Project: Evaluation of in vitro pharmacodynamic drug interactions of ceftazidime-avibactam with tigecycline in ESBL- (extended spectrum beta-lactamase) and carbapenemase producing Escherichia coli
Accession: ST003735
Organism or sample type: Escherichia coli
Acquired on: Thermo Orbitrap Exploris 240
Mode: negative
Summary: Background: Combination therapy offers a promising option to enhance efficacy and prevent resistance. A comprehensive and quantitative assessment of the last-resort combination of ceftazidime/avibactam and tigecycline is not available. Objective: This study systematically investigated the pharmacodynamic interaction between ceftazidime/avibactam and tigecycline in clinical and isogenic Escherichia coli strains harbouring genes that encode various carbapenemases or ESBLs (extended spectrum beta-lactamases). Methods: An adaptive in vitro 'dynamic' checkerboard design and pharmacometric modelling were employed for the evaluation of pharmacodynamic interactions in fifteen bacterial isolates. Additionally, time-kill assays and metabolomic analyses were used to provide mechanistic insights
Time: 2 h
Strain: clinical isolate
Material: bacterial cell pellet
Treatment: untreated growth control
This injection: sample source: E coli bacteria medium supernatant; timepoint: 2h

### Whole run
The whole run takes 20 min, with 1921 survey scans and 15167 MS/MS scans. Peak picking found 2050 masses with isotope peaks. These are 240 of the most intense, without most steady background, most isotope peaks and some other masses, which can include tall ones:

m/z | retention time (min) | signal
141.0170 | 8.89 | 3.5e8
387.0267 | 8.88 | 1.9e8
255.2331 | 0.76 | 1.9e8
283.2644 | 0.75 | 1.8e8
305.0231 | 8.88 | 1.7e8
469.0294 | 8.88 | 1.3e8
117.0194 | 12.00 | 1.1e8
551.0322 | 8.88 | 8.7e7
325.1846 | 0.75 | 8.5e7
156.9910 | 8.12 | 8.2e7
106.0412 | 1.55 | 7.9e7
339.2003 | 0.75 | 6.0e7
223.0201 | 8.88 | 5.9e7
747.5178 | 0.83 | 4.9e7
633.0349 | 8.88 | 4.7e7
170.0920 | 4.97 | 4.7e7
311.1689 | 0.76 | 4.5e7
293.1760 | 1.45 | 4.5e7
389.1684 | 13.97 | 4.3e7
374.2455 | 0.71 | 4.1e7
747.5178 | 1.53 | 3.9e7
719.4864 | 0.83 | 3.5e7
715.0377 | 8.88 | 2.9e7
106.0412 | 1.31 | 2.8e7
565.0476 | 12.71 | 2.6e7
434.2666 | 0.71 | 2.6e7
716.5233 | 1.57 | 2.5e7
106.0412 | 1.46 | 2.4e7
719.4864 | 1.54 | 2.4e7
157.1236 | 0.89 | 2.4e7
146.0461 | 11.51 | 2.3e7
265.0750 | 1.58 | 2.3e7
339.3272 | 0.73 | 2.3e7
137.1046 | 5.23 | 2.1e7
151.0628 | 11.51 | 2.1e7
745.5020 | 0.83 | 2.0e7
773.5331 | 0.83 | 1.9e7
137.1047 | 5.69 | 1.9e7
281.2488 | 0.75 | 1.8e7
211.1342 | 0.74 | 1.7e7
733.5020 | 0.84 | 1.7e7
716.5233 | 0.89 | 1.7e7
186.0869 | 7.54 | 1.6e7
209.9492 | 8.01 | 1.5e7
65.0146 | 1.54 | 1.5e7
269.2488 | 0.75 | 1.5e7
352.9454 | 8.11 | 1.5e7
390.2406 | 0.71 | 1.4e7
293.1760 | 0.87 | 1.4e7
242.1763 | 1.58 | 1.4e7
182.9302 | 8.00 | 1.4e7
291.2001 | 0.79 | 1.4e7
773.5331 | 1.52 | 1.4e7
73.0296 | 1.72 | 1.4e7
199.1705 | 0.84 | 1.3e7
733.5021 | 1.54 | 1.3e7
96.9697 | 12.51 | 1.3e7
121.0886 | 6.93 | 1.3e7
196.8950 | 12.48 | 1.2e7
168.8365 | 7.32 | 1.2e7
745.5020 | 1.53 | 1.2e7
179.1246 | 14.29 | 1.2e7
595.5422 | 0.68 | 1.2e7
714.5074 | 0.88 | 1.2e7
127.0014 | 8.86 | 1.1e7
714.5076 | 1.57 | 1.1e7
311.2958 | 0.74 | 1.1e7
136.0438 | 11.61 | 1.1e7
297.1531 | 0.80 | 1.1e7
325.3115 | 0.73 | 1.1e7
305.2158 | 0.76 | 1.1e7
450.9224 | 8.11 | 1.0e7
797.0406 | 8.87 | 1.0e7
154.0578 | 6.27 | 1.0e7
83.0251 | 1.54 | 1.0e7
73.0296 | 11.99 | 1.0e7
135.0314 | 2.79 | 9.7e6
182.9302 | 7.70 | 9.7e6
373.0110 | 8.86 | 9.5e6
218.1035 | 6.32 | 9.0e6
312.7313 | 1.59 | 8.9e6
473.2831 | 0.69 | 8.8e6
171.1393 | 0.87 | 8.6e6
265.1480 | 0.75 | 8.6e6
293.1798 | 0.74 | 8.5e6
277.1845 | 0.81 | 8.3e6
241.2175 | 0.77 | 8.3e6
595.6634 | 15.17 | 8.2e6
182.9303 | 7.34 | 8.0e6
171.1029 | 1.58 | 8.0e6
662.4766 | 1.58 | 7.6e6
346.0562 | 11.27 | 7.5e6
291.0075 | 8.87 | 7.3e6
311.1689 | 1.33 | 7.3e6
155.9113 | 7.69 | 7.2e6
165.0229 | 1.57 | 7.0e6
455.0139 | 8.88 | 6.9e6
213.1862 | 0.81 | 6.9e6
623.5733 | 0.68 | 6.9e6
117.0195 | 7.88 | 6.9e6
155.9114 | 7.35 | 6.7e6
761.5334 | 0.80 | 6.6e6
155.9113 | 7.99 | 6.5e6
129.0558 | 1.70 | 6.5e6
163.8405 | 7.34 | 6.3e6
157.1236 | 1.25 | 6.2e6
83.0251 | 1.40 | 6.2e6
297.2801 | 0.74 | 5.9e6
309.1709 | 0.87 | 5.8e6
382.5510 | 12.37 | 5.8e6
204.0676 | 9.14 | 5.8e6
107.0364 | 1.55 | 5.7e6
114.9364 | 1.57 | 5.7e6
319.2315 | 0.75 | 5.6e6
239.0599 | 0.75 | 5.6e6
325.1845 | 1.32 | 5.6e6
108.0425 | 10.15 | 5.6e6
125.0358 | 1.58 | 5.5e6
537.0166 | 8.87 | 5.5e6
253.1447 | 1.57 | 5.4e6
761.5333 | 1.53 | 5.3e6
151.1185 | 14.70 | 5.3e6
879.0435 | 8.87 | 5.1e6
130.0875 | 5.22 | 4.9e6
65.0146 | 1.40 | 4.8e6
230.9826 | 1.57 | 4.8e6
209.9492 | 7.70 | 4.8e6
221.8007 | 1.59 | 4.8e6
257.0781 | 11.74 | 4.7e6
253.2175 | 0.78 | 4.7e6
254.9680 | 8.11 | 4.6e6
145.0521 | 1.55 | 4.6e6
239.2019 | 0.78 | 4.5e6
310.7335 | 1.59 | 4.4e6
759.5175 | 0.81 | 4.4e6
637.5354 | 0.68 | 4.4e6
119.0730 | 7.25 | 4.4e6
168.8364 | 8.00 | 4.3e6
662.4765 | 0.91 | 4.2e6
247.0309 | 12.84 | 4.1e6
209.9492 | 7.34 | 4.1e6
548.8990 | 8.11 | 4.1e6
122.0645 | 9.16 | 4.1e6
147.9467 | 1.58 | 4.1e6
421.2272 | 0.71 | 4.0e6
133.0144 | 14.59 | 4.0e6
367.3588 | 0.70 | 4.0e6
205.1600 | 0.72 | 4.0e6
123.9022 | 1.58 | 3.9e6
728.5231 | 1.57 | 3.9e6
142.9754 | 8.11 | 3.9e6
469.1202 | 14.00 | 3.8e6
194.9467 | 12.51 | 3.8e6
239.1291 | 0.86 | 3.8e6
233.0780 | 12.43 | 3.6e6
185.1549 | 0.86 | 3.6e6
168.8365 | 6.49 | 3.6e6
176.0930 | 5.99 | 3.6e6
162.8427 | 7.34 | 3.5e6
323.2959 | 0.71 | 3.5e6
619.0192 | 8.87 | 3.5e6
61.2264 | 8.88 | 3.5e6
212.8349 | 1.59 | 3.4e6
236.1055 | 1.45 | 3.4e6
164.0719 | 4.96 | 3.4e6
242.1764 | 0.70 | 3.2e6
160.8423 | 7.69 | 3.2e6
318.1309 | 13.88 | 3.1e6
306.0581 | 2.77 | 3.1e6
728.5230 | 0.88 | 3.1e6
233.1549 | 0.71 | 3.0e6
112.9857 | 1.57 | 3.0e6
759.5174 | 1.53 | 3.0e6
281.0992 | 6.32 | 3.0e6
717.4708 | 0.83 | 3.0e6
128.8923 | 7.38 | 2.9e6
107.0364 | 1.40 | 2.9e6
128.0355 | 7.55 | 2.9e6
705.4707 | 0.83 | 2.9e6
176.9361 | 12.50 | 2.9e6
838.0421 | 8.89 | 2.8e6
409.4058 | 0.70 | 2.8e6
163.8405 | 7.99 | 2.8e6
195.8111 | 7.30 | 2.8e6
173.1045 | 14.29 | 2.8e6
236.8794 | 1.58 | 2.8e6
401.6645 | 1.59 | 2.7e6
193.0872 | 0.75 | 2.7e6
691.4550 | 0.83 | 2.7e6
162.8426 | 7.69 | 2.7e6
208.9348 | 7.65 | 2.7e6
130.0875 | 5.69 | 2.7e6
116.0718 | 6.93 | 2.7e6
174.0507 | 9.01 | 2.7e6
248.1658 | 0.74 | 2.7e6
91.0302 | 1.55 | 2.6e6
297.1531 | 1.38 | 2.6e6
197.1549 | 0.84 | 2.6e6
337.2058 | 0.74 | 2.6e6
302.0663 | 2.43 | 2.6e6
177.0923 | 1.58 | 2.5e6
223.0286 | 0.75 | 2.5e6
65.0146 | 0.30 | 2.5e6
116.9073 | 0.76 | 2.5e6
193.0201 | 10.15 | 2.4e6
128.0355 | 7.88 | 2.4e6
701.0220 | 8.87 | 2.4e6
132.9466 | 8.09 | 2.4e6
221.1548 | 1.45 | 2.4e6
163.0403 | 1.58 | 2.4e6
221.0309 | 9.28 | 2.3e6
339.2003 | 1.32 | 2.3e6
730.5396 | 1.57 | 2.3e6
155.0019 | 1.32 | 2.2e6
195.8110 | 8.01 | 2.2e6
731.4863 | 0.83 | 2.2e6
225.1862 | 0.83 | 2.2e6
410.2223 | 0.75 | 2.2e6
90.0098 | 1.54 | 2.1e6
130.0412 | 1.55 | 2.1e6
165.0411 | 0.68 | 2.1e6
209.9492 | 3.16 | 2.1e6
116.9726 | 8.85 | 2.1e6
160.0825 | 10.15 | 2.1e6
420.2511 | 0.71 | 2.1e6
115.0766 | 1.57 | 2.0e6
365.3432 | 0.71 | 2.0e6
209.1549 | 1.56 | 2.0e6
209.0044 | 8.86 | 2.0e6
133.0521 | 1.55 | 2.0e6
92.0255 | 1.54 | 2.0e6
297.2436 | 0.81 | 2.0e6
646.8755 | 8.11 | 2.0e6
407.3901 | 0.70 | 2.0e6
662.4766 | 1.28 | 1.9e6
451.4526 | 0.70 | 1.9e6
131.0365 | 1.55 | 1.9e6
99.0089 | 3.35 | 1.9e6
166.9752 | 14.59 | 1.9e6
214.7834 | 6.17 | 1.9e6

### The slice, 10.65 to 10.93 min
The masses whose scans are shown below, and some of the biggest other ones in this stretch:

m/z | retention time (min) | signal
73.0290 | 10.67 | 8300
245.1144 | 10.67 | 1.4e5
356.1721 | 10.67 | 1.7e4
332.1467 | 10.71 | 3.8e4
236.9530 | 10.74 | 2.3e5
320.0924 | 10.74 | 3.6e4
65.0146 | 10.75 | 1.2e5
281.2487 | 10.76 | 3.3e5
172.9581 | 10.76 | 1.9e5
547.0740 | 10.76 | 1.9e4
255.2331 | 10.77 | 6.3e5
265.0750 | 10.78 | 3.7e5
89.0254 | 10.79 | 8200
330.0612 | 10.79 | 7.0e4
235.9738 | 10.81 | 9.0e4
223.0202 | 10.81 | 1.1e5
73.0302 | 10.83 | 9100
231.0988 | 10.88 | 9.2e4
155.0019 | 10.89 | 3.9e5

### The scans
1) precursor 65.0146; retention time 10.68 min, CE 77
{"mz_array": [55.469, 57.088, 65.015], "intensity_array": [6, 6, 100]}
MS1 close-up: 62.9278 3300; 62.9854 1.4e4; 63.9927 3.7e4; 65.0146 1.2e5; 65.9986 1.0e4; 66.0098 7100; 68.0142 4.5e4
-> Composition C3HN2-; not identified further. This scan alone may not settle the call.

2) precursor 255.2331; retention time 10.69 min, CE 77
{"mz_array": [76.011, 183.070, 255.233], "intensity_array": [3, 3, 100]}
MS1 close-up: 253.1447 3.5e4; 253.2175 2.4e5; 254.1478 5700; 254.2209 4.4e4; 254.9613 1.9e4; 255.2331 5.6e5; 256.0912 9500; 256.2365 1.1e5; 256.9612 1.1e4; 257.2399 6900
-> Composition C16H31O2-; not identified further. This scan alone may not settle the call.

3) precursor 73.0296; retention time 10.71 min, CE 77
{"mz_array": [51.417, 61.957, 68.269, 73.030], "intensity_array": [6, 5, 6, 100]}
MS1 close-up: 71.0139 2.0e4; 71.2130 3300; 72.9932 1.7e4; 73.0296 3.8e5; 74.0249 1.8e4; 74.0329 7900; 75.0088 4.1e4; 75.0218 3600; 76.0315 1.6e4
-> Composition C3H5O2-; not identified further. This scan alone may not settle the call.

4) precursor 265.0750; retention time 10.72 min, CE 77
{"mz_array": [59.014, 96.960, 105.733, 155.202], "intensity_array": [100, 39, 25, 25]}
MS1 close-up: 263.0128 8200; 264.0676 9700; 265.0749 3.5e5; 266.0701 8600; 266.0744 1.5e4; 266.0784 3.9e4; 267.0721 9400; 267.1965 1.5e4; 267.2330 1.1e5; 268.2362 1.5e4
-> Best ion formula, uncertain: C10H17O6S-. (p = 0.83).
Peak assignments: 96.960: HO4S- (loss of C10H16O2); 59.014: C2H3O2-

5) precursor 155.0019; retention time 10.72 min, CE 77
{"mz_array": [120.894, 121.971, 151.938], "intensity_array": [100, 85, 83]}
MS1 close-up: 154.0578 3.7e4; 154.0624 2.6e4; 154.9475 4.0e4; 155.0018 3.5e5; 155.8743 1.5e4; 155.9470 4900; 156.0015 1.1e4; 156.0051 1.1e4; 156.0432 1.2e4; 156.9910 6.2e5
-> Best ion formula, uncertain: C3H7O5S-. This scan alone may not settle the call.

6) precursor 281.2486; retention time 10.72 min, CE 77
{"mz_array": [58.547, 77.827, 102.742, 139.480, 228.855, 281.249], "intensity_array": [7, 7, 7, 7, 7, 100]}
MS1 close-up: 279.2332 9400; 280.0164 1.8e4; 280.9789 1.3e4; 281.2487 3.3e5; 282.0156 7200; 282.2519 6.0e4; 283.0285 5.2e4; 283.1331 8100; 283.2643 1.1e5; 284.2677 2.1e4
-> Composition C18H33O2-; not identified further. This scan alone may not settle the call.

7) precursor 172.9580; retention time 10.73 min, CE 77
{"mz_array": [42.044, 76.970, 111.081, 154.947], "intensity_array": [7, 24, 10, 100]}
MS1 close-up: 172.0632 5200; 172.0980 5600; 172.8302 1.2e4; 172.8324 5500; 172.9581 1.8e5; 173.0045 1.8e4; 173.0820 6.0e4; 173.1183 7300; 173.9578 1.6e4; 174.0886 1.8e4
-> Likely inorganic or metal-containing ion. (p = 0.80)

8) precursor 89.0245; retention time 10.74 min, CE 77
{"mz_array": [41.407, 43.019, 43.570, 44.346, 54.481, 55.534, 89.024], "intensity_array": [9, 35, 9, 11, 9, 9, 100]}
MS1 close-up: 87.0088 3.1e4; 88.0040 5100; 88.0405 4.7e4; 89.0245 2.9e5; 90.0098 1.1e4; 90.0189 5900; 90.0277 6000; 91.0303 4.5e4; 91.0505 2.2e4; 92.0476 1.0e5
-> Composition C3H5O3-; not identified further. This scan alone may not settle the call.

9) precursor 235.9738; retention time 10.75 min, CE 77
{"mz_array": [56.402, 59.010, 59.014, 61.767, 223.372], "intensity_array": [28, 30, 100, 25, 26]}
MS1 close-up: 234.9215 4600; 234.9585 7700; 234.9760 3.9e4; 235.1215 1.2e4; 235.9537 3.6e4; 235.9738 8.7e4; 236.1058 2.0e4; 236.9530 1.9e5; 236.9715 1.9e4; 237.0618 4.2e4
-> Likely inorganic or metal-containing ion. This scan alone may not settle the call. (p = 0.78)

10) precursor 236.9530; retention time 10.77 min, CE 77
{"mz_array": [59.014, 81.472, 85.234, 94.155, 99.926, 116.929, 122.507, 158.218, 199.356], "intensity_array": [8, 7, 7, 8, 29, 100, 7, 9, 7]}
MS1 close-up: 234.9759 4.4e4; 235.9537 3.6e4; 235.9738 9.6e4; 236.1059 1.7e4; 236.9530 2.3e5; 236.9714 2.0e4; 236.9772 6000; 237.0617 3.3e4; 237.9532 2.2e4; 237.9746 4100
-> Likely inorganic or metal-containing ion. This scan alone may not settle the call. (p = 0.78)

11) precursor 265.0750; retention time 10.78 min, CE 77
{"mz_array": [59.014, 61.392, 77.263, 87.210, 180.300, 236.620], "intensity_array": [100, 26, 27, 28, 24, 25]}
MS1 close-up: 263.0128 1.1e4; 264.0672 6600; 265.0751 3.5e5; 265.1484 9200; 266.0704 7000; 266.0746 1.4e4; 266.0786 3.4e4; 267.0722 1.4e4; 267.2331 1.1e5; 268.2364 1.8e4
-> Composition C10H17O6S-; not identified further. This scan alone may not settle the call. Some main peaks are unassigned, so the spectrum may be mixed.

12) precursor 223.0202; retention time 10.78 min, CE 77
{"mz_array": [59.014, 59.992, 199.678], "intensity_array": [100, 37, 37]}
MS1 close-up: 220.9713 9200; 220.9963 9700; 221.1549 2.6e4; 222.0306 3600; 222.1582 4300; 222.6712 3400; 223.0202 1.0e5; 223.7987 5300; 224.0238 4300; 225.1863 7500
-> Likely salt cluster ion: C6H9O6Na2-. This scan alone may not settle the call. (p = 0.95)

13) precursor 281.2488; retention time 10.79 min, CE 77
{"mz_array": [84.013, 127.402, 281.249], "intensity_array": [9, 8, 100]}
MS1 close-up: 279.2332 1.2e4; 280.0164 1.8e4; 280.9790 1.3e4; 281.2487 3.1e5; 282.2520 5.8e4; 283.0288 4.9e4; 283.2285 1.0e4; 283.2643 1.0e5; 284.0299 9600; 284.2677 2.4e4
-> Composition C18H33O2-; not identified further. This scan alone may not settle the call.

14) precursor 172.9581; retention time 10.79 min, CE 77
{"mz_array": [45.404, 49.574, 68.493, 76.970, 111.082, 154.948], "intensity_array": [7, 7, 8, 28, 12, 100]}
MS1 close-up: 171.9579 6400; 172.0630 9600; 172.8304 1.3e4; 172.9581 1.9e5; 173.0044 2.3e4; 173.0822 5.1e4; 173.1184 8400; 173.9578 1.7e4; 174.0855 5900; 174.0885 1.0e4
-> Likely inorganic or metal-containing ion. (p = 0.80)

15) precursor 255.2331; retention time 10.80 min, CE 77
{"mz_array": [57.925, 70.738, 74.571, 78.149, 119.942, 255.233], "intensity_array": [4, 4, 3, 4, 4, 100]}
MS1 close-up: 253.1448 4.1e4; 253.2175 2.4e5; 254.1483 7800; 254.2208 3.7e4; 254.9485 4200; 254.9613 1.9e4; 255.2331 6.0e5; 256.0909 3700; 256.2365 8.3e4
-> Composition C16H31O2-; not identified further. This scan alone may not settle the call.

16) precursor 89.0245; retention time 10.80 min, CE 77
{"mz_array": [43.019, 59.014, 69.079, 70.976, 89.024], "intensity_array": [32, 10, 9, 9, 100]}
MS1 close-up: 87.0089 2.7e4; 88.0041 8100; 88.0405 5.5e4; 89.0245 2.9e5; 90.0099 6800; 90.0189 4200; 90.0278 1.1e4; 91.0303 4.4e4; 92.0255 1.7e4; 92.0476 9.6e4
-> Composition C3H5O3-; not identified further. (p = 1.00).
Peak assignments: 89.024: precursor; 59.014: C2H3O2- (loss of CH2O); 43.019: C2H3O- (loss of CH2O2)

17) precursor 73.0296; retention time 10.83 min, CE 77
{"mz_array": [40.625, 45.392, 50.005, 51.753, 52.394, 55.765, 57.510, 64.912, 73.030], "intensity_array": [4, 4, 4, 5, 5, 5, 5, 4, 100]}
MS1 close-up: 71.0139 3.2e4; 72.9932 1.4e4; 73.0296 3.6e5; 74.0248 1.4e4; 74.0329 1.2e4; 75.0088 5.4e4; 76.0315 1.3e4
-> Best ion formula, uncertain: C3H5O2-.

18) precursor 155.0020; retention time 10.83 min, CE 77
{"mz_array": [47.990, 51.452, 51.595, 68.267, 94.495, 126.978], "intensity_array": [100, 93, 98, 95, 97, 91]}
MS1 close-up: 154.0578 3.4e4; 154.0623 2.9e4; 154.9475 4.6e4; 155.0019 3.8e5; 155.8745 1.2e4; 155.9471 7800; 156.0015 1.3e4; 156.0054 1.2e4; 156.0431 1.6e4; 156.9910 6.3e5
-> Best ion formula, uncertain: C3H7O5S-. This scan alone may not settle the call. Some main peaks are unassigned, so the spectrum may be mixed.

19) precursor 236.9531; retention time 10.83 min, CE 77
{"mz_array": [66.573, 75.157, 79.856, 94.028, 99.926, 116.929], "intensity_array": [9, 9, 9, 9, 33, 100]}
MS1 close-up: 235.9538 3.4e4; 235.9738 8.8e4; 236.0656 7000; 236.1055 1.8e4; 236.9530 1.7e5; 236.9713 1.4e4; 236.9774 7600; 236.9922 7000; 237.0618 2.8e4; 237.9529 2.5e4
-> Likely inorganic or metal-containing ion. This scan alone may not settle the call. (p = 0.78)

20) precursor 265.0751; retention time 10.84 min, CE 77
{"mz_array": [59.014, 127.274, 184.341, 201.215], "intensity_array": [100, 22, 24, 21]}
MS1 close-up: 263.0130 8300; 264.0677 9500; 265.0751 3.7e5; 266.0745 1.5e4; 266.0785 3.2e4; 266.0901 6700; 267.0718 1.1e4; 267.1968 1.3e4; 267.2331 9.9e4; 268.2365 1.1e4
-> Likely formula C10H18O6S ([M-H]-, ion C10H17O6S-). This scan alone may not settle the call. (p = 0.70).
Peak assignments: 59.014: C2H3O2-

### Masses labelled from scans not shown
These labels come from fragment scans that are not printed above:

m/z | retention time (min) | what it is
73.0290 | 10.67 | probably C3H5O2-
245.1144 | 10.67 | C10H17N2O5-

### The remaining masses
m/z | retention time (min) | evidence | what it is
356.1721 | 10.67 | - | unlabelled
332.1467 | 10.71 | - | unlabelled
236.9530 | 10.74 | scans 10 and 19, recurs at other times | probably an inorganic or metal-containing ion (perhaps background, or a peak's tail)
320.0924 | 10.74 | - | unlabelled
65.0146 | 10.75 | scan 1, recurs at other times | probably C3HN2- (perhaps background, or a peak's tail)
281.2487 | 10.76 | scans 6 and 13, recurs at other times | probably C18H33O2- (perhaps background, or a peak's tail)
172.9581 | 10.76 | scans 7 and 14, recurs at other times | probably an inorganic or metal-containing ion (perhaps background, or a peak's tail)
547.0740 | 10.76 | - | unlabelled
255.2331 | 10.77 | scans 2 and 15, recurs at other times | probably C16H31O2- (perhaps background, or a peak's tail)
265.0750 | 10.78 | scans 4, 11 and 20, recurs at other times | probably C10H18O6S [M-H]- (perhaps background, or a peak's tail)
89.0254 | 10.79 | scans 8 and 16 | probably C3H5O3-
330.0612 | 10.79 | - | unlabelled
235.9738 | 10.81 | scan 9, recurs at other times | probably an inorganic or metal-containing ion (perhaps background, or a peak's tail)
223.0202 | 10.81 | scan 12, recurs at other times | probably a salt cluster ion (perhaps background, or a peak's tail)
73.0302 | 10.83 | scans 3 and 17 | probably C3H5O2-
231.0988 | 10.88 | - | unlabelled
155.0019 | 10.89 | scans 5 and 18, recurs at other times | tentatively C3H7O5S- (perhaps background, or a peak's tail)